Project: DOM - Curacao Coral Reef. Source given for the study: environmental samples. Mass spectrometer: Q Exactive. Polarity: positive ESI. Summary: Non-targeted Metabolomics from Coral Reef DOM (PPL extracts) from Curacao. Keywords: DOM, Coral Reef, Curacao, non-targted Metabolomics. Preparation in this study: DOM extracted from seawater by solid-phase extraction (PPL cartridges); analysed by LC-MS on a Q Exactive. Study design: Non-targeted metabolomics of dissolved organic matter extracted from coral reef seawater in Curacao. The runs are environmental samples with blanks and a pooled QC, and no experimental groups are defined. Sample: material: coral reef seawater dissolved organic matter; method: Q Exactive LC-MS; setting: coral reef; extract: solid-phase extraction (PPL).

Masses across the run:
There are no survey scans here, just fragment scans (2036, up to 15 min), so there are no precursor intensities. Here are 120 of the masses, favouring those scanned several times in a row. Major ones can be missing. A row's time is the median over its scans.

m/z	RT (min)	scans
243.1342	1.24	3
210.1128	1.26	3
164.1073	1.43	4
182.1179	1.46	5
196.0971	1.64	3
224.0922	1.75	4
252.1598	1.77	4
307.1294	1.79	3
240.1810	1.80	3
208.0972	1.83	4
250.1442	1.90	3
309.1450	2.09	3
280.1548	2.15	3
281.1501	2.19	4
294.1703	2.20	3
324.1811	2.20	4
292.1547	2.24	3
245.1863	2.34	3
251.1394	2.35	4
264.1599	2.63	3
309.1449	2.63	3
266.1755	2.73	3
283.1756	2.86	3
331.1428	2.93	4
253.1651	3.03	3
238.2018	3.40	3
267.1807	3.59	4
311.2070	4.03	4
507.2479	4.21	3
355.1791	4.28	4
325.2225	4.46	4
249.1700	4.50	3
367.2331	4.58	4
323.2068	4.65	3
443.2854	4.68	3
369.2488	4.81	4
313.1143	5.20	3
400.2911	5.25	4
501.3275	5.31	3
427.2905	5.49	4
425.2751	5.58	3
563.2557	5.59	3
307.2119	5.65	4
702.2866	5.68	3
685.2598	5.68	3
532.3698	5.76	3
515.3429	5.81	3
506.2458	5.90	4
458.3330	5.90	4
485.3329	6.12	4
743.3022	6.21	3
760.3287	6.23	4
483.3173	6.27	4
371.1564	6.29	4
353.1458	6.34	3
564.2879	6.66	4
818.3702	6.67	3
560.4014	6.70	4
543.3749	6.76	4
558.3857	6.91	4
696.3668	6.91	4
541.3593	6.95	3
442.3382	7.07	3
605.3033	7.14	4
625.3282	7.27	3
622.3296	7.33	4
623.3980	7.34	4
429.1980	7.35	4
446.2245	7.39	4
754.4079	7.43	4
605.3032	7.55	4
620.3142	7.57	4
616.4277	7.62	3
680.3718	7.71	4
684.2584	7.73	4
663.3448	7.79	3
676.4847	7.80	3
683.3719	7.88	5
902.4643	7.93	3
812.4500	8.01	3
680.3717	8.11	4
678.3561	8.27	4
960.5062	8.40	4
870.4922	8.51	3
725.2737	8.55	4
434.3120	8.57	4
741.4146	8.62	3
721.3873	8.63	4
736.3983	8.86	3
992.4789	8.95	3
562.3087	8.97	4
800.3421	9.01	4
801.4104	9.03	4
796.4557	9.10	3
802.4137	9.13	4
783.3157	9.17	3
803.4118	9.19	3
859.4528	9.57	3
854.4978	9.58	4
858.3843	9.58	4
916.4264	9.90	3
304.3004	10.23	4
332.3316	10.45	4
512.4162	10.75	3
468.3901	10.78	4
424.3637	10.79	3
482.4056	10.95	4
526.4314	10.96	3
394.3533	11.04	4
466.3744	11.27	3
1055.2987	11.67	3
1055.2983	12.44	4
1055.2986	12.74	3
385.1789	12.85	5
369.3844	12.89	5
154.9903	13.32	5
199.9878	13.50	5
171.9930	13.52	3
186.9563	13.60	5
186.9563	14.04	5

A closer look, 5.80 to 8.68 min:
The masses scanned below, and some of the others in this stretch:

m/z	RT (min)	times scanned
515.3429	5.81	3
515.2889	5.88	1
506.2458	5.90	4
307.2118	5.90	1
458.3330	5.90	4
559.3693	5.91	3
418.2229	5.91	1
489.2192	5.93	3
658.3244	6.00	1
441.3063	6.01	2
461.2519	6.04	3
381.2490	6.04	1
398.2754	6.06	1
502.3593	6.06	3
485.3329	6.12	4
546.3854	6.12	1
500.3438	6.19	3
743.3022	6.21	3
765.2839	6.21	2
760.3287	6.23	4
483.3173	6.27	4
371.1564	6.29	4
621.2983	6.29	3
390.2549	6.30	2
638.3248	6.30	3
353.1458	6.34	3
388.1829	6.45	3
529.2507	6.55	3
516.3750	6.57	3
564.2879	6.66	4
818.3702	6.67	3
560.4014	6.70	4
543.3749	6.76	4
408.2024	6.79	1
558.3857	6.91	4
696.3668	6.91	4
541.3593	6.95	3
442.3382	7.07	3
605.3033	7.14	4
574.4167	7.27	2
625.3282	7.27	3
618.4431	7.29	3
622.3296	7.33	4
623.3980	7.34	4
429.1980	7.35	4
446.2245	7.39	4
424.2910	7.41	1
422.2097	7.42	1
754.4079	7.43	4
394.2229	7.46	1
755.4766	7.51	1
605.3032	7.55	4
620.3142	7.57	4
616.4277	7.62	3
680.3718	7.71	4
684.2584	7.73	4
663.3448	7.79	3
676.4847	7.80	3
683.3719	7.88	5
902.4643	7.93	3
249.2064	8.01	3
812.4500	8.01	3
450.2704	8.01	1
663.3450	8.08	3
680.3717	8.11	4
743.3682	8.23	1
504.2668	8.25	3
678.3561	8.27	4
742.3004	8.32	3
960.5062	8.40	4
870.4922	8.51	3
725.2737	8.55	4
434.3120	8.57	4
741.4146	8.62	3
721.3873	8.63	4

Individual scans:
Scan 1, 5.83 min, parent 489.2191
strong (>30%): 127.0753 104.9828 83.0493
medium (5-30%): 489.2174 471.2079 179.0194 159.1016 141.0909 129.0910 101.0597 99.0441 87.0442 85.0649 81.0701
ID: Neutral losses: H2O to 471.2079. Ranked ion formulas (unconfirmed): C20H41O9S2+, score 0.82. Top candidate: [M+H]+ of C20H40O9S2. Assuming C20H41O9S2+: fragment formulas: 471.2079 C20H39O8S2+, 159.1016 C8H15O3+, 141.0909 C8H13O2+, 129.0910 C7H13O2+, 127.0753 C7H11O2+, 101.0597 C5H9O2+, 99.0441 C5H7O2+, 87.0442 C4H7O2+, 85.0649 C5H9O+, 83.0493 C5H7O+, 81.0701 C6H9+. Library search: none.

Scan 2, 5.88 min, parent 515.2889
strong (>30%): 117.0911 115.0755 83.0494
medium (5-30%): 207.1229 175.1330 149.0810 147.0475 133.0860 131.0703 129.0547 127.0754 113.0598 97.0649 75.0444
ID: Small ions: 149.0810 C6H13O4+, 133.0860 C6H13O3+, 131.0703 C6H11O3+, 129.0547 C6H9O3+, 127.0754 C7H11O2+, 117.0911 C6H13O2+, 115.0755 C6H11O2+, 113.0598 C6H9O2+, 97.0649 C6H9O+, 83.0494 C5H7O+, 75.0444 C3H7O2+. Possible markers: 133.0860 (polyethylene glycol unit). Ranked ion formulas (unconfirmed): C23H47O10S+, score 0.20. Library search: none.

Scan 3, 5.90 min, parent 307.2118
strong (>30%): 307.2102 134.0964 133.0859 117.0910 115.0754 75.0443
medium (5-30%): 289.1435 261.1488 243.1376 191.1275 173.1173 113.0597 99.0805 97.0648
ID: Ion formula probably C15H31O6+. Estimated probability 0.56.
Peak assignments: m/z 75.0443 C3H7O2+; m/z 97.0648 C6H9O+; m/z 99.0805 C6H11O+; m/z 113.0597 C6H9O2+; m/z 115.0754 C6H11O2+; m/z 117.0910 C6H13O2+; m/z 133.0859 C6H13O3+; m/z 173.1173 C9H17O3+; m/z 191.1275 C9H19O4+; m/z 307.2102 precursor

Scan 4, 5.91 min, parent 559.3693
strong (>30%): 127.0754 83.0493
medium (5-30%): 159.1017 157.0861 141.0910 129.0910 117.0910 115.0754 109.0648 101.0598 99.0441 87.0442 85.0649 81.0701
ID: The ion is C26H55O12+. This ion alone may not settle the call. Estimated probability 0.92.
Peak assignments: m/z 81.0701 C6H9+; m/z 83.0493 C5H7O+; m/z 85.0649 C5H9O+; m/z 87.0442 C4H7O2+; m/z 99.0441 C5H7O2+; m/z 101.0598 C5H9O2+; m/z 109.0648 C7H9O+; m/z 115.0754 C6H11O2+; m/z 117.0910 C6H13O2+; m/z 127.0754 C7H11O2+; m/z 129.0910 C7H13O2+; m/z 141.0910 C8H13O2+; m/z 157.0861 C8H13O3+; m/z 159.1017 C8H15O3+

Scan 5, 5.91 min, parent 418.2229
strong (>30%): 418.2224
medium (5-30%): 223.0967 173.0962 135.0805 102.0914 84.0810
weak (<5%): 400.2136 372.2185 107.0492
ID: The ion is C23H32NO6+. Estimated probability 0.99.
Peak assignments: m/z 84.0810 C5H10N+; m/z 102.0914 C5H12NO+; m/z 107.0492 C7H7O+; m/z 135.0805 C9H11O+; m/z 173.0962 C12H13O+; m/z 223.0967 C12H15O4+; m/z 418.2224 precursor

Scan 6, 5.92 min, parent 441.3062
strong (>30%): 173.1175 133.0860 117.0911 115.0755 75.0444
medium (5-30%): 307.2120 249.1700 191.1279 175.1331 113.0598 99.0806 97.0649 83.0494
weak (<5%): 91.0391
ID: Likely formula C21H44O9 ([M+H]+, ion C21H45O9+). Estimated probability 0.97.
Peak assignments: m/z 75.0444 C3H7O2+; m/z 83.0494 C5H7O+; m/z 91.0391 C3H7O3+; m/z 97.0649 C6H9O+; m/z 99.0806 C6H11O+; m/z 113.0598 C6H9O2+; m/z 115.0755 C6H11O2+; m/z 117.0911 C6H13O2+; m/z 133.0860 C6H13O3+; m/z 173.1175 C9H17O3+; m/z 175.1331 C9H19O3+; m/z 191.1279 C9H19O4+; m/z 249.1700 C12H25O5+; m/z 307.2120 C15H31O6+

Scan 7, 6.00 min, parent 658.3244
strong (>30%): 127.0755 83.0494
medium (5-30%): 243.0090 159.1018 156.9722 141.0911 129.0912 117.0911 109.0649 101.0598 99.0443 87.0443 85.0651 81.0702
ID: Small ions: 159.1018 C8H15O3+, 141.0911 C8H13O2+, 129.0912 C7H13O2+, 127.0755 C7H11O2+, 117.0911 C6H13O2+, 109.0649 C7H9O+, 101.0598 C5H9O2+, 99.0443 C5H7O2+, 87.0443 C4H7O2+, 85.0651 C5H9O+, 83.0494 C5H7O+, 81.0702 C6H9+. Formula: undetermined. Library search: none.

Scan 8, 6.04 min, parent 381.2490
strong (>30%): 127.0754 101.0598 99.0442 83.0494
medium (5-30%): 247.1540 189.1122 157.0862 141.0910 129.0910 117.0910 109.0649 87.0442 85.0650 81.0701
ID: Likely formula C18H36O8 ([M+H]+, ion C18H37O8+). Estimated probability 0.98.
Peak assignments: m/z 81.0701 C6H9+; m/z 83.0494 C5H7O+; m/z 85.0650 C5H9O+; m/z 87.0442 C4H7O2+; m/z 99.0442 C5H7O2+; m/z 101.0598 C5H9O2+; m/z 109.0649 C7H9O+; m/z 117.0910 C6H13O2+; m/z 127.0754 C7H11O2+; m/z 129.0910 C7H13O2+; m/z 141.0910 C8H13O2+; m/z 157.0862 C8H13O3+; m/z 189.1122 C9H17O4+; m/z 247.1540 C12H23O5+

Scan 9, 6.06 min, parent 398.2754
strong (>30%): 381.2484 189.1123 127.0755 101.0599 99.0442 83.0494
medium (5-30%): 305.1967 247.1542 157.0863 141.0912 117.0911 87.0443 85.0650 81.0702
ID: Elutes with scan 8, and together they fit one molecule, C18H36O8, as [M+H]+ there and [M+NH4]+ here. So this ion is probably C18H40NO8+.
Peak assignments: m/z 81.0702 C6H9+; m/z 83.0494 C5H7O+; m/z 85.0650 C5H9O+; m/z 87.0443 C4H7O2+; m/z 99.0442 C5H7O2+; m/z 101.0599 C5H9O2+; m/z 117.0911 C6H13O2+; m/z 127.0755 C7H11O2+; m/z 141.0912 C8H13O2+; m/z 157.0863 C8H13O3+; m/z 189.1123 C9H17O4+; m/z 305.1967 C15H29O6+; m/z 381.2484 C18H37O8+ (NH3 lost)

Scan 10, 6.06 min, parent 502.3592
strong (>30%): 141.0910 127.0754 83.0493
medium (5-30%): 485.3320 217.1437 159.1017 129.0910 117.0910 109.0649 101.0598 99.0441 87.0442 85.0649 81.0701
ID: Likely formula C23H48O10 ([M+NH4]+, ion C23H52NO10+). Estimated probability 0.99.
Peak assignments: m/z 81.0701 C6H9+; m/z 83.0493 C5H7O+; m/z 85.0649 C5H9O+; m/z 87.0442 C4H7O2+; m/z 99.0441 C5H7O2+; m/z 101.0598 C5H9O2+; m/z 109.0649 C7H9O+; m/z 117.0910 C6H13O2+; m/z 127.0754 C7H11O2+; m/z 129.0910 C7H13O2+; m/z 141.0910 C8H13O2+; m/z 159.1017 C8H15O3+; m/z 217.1437 C11H21O4+; m/z 485.3320 C23H49O10+ (NH3 lost)

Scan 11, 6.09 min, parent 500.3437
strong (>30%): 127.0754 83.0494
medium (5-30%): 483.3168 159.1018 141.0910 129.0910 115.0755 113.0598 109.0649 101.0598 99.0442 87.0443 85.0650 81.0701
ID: Likely formula C23H46O10 ([M+NH4]+, ion C23H50NO10+). Estimated probability 0.92.
Peak assignments: m/z 81.0701 C6H9+; m/z 83.0494 C5H7O+; m/z 85.0650 C5H9O+; m/z 87.0443 C4H7O2+; m/z 99.0442 C5H7O2+; m/z 101.0598 C5H9O2+; m/z 109.0649 C7H9O+; m/z 113.0598 C6H9O2+; m/z 115.0755 C6H11O2+; m/z 127.0754 C7H11O2+; m/z 129.0910 C7H13O2+; m/z 141.0910 C8H13O2+; m/z 159.1018 C8H15O3+; m/z 483.3168 C23H47O10+ (NH3 lost)

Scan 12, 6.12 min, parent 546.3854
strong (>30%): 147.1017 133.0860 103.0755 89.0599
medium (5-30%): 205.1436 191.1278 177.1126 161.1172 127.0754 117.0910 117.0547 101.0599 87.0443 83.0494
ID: Likely formula C25H52O11 ([M+NH4]+, ion C25H56NO11+). Estimated probability 0.96. Likely class: Organooxygen compounds.
Peak assignments: m/z 83.0494 C5H7O+; m/z 87.0443 C4H7O2+; m/z 89.0599 C4H9O2+; m/z 101.0599 C5H9O2+; m/z 103.0755 C5H11O2+; m/z 117.0547 C5H9O3+; m/z 117.0910 C6H13O2+; m/z 127.0754 C7H11O2+; m/z 133.0860 C6H13O3+; m/z 147.1017 C7H15O3+; m/z 161.1172 C8H17O3+; m/z 177.1126 C8H17O4+; m/z 191.1278 C9H19O4+; m/z 205.1436 C10H21O4+

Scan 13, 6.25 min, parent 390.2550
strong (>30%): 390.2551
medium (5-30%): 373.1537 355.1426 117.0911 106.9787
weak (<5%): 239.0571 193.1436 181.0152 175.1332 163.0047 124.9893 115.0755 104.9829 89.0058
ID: Small ions: 117.0911 C6H13O2+, 115.0755 C6H11O2+. Formula: undetermined. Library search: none.

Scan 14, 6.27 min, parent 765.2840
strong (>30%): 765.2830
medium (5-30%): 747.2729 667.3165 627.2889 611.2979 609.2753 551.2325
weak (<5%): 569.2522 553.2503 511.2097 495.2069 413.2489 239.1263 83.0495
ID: Neutral losses: H2O to 747.2729. Small ions: 83.0495 C5H7O+. Formula: undetermined. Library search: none.

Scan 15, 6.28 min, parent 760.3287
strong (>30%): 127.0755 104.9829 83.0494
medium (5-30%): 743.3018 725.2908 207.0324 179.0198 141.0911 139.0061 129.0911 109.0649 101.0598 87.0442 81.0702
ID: Neutral losses: NH3 to 743.3018, H2O + NH3 to 725.2908. Small ions: 141.0911 C8H13O2+, 129.0911 C7H13O2+, 127.0755 C7H11O2+, 109.0649 C7H9O+, 101.0598 C5H9O2+, 87.0442 C4H7O2+, 83.0494 C5H7O+, 81.0702 C6H9+. Formula: undetermined. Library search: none.

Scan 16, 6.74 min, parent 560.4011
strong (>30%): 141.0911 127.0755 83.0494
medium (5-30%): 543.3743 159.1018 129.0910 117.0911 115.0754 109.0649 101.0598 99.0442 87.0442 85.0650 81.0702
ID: Likely formula C26H54O11 ([M+NH4]+, ion C26H58NO11+). Estimated probability 0.96.
Peak assignments: m/z 81.0702 C6H9+; m/z 83.0494 C5H7O+; m/z 85.0650 C5H9O+; m/z 87.0442 C4H7O2+; m/z 99.0442 C5H7O2+; m/z 101.0598 C5H9O2+; m/z 109.0649 C7H9O+; m/z 115.0754 C6H11O2+; m/z 117.0911 C6H13O2+; m/z 127.0755 C7H11O2+; m/z 129.0910 C7H13O2+; m/z 141.0911 C8H13O2+; m/z 159.1018 C8H15O3+; m/z 543.3743 C26H55O11+ (NH3 lost)

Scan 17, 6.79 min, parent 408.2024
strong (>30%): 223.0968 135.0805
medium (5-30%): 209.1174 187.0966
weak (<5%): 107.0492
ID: Likely formula C21H26O7 ([M+NH4]+, ion C21H30NO7+). Estimated probability 0.99. Likely class: Benzene and substituted derivatives.
Peak assignments: m/z 135.0805 C9H11O+; m/z 187.0966 C9H15O4+; m/z 209.1174 C12H17O3+; m/z 223.0968 C12H15O4+
Ranked candidates for C21H26O7 [M+NH4]+: CC(C)(c1ccc(OCC(O)CO)cc1)c1ccc(OCC(O)C(=O)O)cc1 (in silico) 0.23; other 0.77

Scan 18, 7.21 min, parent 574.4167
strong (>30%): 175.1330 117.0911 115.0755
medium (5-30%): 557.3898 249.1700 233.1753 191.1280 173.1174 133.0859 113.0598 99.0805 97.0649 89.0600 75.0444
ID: Likely formula C27H56O11 ([M+NH4]+, ion C27H60NO11+). Estimated probability 0.94.
Peak assignments: m/z 75.0444 C3H7O2+; m/z 89.0600 C4H9O2+; m/z 97.0649 C6H9O+; m/z 99.0805 C6H11O+; m/z 113.0598 C6H9O2+; m/z 115.0755 C6H11O2+; m/z 117.0911 C6H13O2+; m/z 133.0859 C6H13O3+; m/z 173.1174 C9H17O3+; m/z 175.1330 C9H19O3+; m/z 191.1280 C9H19O4+; m/z 233.1753 C12H25O4+; m/z 249.1700 C12H25O5+; m/z 557.3898 C27H57O11+ (NH3 lost)

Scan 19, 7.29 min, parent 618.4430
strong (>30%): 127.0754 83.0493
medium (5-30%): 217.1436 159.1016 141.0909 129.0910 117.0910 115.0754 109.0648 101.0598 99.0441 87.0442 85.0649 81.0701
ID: Likely formula C29H60O12 ([M+NH4]+, ion C29H64NO12+). Estimated probability 0.95.
Peak assignments: m/z 81.0701 C6H9+; m/z 83.0493 C5H7O+; m/z 85.0649 C5H9O+; m/z 87.0442 C4H7O2+; m/z 99.0441 C5H7O2+; m/z 101.0598 C5H9O2+; m/z 109.0648 C7H9O+; m/z 115.0754 C6H11O2+; m/z 117.0910 C6H13O2+; m/z 127.0754 C7H11O2+; m/z 129.0910 C7H13O2+; m/z 141.0909 C8H13O2+; m/z 159.1016 C8H15O3+; m/z 217.1436 C11H21O4+

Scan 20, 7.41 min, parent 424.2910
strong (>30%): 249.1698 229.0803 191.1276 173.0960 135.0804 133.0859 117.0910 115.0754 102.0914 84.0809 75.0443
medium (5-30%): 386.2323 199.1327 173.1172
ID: The ion is C20H42NO8+. Estimated probability 0.91.
Peak assignments: m/z 75.0443 C3H7O2+; m/z 115.0754 C6H11O2+; m/z 117.0910 C6H13O2+; m/z 133.0859 C6H13O3+; m/z 135.0804 C9H11O+; m/z 173.0960 C12H13O+; m/z 173.1172 C9H17O3+; m/z 191.1276 C9H19O4+; m/z 199.1327 C11H19O3+; m/z 249.1698 C12H25O5+

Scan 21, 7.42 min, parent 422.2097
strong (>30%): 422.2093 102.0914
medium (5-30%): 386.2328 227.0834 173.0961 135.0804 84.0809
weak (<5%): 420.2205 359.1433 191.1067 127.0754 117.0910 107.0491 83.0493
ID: Likely formula C23H32ClNO4 ([M+H]+, ion C23H33ClNO4+). Estimated probability 0.99.
Peak assignments: m/z 83.0493 C5H7O+; m/z 84.0809 C5H10N+; m/z 102.0914 C5H12NO+; m/z 107.0491 C7H7O+; m/z 135.0804 C9H11O+; m/z 173.0961 C12H13O+; m/z 191.1067 C12H15O2+; m/z 227.0834 C12H16ClO2+; m/z 386.2328 C23H32NO4+ (HCl lost); m/z 422.2093 precursor
Ranked candidates for C23H32ClNO4 [M+H]+: CN(C)CC(O)COc1ccc(C(C)(C)c2ccc(OCC(O)CCl)cc2)cc1 (in silico) 0.12; CCNCC(O)COc1ccc(C(C)(C)c2ccc(OCC(O)CCl)cc2)cc1 (in silico) 0.07; other 0.81

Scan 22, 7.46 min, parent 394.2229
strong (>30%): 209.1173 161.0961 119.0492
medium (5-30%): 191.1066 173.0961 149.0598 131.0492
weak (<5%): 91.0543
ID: The ion is C21H32NO6+. Estimated probability 0.99. Likely class: Benzene and substituted derivatives.
Peak assignments: m/z 91.0543 C7H7+; m/z 119.0492 C8H7O+; m/z 131.0492 C9H7O+; m/z 149.0598 C9H9O2+; m/z 161.0961 C11H13O+; m/z 173.0961 C12H13O+; m/z 191.1066 C12H15O2+; m/z 209.1173 C12H17O3+

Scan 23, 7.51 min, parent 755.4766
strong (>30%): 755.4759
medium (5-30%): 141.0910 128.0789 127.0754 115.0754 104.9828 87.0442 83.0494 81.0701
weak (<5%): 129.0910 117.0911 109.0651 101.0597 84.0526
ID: Small ions: 141.0910 C8H13O2+, 129.0910 C7H13O2+, 127.0754 C7H11O2+, 117.0911 C6H13O2+, 115.0754 C6H11O2+, 109.0651 C7H9O+, 101.0597 C5H9O2+, 87.0442 C4H7O2+, 83.0494 C5H7O+, 81.0701 C6H9+. Formula: undetermined. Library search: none.

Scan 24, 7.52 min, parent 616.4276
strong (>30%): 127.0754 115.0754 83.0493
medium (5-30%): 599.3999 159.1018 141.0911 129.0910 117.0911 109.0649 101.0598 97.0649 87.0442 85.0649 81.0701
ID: Likely formula C29H58O12 ([M+NH4]+, ion C29H62NO12+). Estimated probability 0.95.
Peak assignments: m/z 81.0701 C6H9+; m/z 83.0493 C5H7O+; m/z 85.0649 C5H9O+; m/z 87.0442 C4H7O2+; m/z 97.0649 C6H9O+; m/z 101.0598 C5H9O2+; m/z 109.0649 C7H9O+; m/z 115.0754 C6H11O2+; m/z 117.0911 C6H13O2+; m/z 127.0754 C7H11O2+; m/z 129.0910 C7H13O2+; m/z 141.0911 C8H13O2+; m/z 159.1018 C8H15O3+; m/z 599.3999 C29H59O12+ (NH3 lost)

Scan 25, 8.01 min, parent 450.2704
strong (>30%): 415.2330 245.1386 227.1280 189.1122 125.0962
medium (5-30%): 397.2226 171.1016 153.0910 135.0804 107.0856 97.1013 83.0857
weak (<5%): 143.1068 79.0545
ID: Ion formula probably C21H40NO9+.
Peak assignments: m/z 83.0857 C6H11+; m/z 97.1013 C7H13+; m/z 107.0856 C8H11+; m/z 125.0962 C8H13O+; m/z 135.0804 C9H11O+; m/z 153.0910 C9H13O2+; m/z 171.1016 C9H15O3+; m/z 189.1122 C9H17O4+; m/z 227.1280 C12H19O4+; m/z 245.1386 C12H21O5+; m/z 397.2226 C21H33O7+ (2 H2O + NH3 lost); m/z 415.2330 C21H35O8+ (H2O + NH3 lost)

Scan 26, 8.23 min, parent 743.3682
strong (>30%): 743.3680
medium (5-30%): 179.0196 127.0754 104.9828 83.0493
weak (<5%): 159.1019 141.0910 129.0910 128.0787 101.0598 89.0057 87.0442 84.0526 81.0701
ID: Small ions: 159.1019 C8H15O3+, 141.0910 C8H13O2+, 129.0910 C7H13O2+, 127.0754 C7H11O2+, 101.0598 C5H9O2+, 87.0442 C4H7O2+, 83.0493 C5H7O+, 81.0701 C6H9+. Formula: undetermined. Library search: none.

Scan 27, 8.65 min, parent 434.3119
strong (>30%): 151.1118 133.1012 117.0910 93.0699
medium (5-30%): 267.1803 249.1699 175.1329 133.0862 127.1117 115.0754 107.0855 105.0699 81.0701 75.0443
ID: Likely formula C22H40O7 ([M+NH4]+, ion C22H44NO7+). Estimated probability 0.99.
Peak assignments: m/z 75.0443 C3H7O2+; m/z 81.0701 C6H9+; m/z 93.0699 C7H9+; m/z 105.0699 C8H9+; m/z 107.0855 C8H11+; m/z 115.0754 C6H11O2+; m/z 117.0910 C6H13O2+; m/z 127.1117 C8H15O+; m/z 133.0862 C6H13O3+; m/z 133.1012 C10H13+; m/z 151.1118 C10H15O+; m/z 175.1329 C9H19O3+; m/z 249.1699 C12H25O5+; m/z 267.1803 C12H27O6+

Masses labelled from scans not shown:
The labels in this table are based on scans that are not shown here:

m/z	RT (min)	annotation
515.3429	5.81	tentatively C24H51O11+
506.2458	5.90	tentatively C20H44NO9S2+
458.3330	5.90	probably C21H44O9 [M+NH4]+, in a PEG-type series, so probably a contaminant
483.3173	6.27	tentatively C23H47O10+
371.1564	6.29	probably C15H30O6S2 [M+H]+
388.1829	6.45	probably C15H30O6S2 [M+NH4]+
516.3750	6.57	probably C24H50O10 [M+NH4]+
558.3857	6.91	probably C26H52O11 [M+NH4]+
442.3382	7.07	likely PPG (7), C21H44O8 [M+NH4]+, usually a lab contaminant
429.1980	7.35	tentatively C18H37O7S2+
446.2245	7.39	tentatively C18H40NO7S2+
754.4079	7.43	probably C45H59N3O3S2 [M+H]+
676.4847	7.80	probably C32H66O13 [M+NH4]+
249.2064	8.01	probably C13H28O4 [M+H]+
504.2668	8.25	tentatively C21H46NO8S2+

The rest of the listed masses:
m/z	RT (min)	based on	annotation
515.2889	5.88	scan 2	unlabelled
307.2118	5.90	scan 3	tentatively C15H31O6+
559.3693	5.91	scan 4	probably C26H55O12+
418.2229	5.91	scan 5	C23H32NO6+
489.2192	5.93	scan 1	unlabelled
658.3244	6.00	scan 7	unlabelled
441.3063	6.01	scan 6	probably C21H44O9 [M+H]+
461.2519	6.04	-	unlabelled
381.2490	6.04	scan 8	probably C18H36O8 [M+H]+
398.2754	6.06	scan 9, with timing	probably [M+NH4]+ of the molecule that gives 381.2490 (C18H36O8)
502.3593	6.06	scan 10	probably C23H48O10 [M+NH4]+, in a PEG-type series, so probably a contaminant
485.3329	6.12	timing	probably [M+H]+ of the molecule that gives 502.3593 (C23H48O10), in a PEG-type series, so probably a contaminant
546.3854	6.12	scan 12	probably C25H52O11 [M+NH4]+, in a PEG-type series, so probably a contaminant
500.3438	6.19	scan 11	probably C23H46O10 [M+NH4]+
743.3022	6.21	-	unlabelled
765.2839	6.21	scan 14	unlabelled
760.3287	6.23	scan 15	unlabelled
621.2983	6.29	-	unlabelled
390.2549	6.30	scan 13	unlabelled
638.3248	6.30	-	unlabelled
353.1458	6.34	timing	probably [M+H-H2O]+ of the molecule that gives 371.1564 (C15H30O6S2)
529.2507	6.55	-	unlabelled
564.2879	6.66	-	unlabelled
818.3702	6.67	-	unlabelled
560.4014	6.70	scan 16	probably C26H54O11 [M+NH4]+
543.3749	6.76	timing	probably [M+H]+ of the molecule that gives 560.4014 (C26H54O11)
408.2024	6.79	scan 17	probably C21H26O7 [M+NH4]+
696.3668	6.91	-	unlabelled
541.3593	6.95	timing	probably [M+H]+ of the molecule that gives 558.3857 (C26H52O11)
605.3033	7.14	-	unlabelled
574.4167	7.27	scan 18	probably C27H56O11 [M+NH4]+
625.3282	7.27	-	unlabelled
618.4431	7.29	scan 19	probably C29H60O12 [M+NH4]+
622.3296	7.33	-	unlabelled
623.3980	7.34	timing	probably [M+Na]+ of the molecule that gives 618.4431 (C29H60O12)
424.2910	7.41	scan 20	C20H42NO8+
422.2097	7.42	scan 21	probably C23H32ClNO4 [M+H]+
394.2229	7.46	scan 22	C21H32NO6+
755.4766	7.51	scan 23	unlabelled
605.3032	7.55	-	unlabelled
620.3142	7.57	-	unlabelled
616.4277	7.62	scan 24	probably C29H58O12 [M+NH4]+
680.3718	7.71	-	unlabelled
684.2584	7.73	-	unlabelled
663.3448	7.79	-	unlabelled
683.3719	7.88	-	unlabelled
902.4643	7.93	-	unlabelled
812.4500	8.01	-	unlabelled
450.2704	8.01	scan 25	tentatively C21H40NO9+
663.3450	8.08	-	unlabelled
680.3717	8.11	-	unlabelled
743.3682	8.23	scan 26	unlabelled
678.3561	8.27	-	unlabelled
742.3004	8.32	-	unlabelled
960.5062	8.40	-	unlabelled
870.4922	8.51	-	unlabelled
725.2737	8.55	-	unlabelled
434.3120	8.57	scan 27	probably C22H40O7 [M+NH4]+
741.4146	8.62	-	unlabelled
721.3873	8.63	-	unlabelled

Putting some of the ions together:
- At 6.04 min, 2 masses probably come from one molecule, C18H36O8: 381.2490 [M+H]+ and 398.2754 [M+NH4]+.
- At 6.06 min, 2 masses probably come from one molecule, C23H48O10, in a PEG-type series, so probably a contaminant: 502.3593 [M+NH4]+ and 485.3329 [M+H]+.
- At 6.29 min, 2 masses probably come from one molecule, C15H30O6S2: 371.1564 [M+H]+ and 353.1458 [M+H-H2O]+.
- At 6.70 min, 2 masses probably come from one molecule, C26H54O11: 560.4014 [M+NH4]+ and 543.3749 [M+H]+.
- At 6.91 min, 2 masses probably come from one molecule, C26H52O11: 558.3857 [M+NH4]+ and 541.3593 [M+H]+.
- At 7.29 min, 2 masses probably come from one molecule, C29H60O12: 618.4431 [M+NH4]+ and 623.3980 [M+Na]+.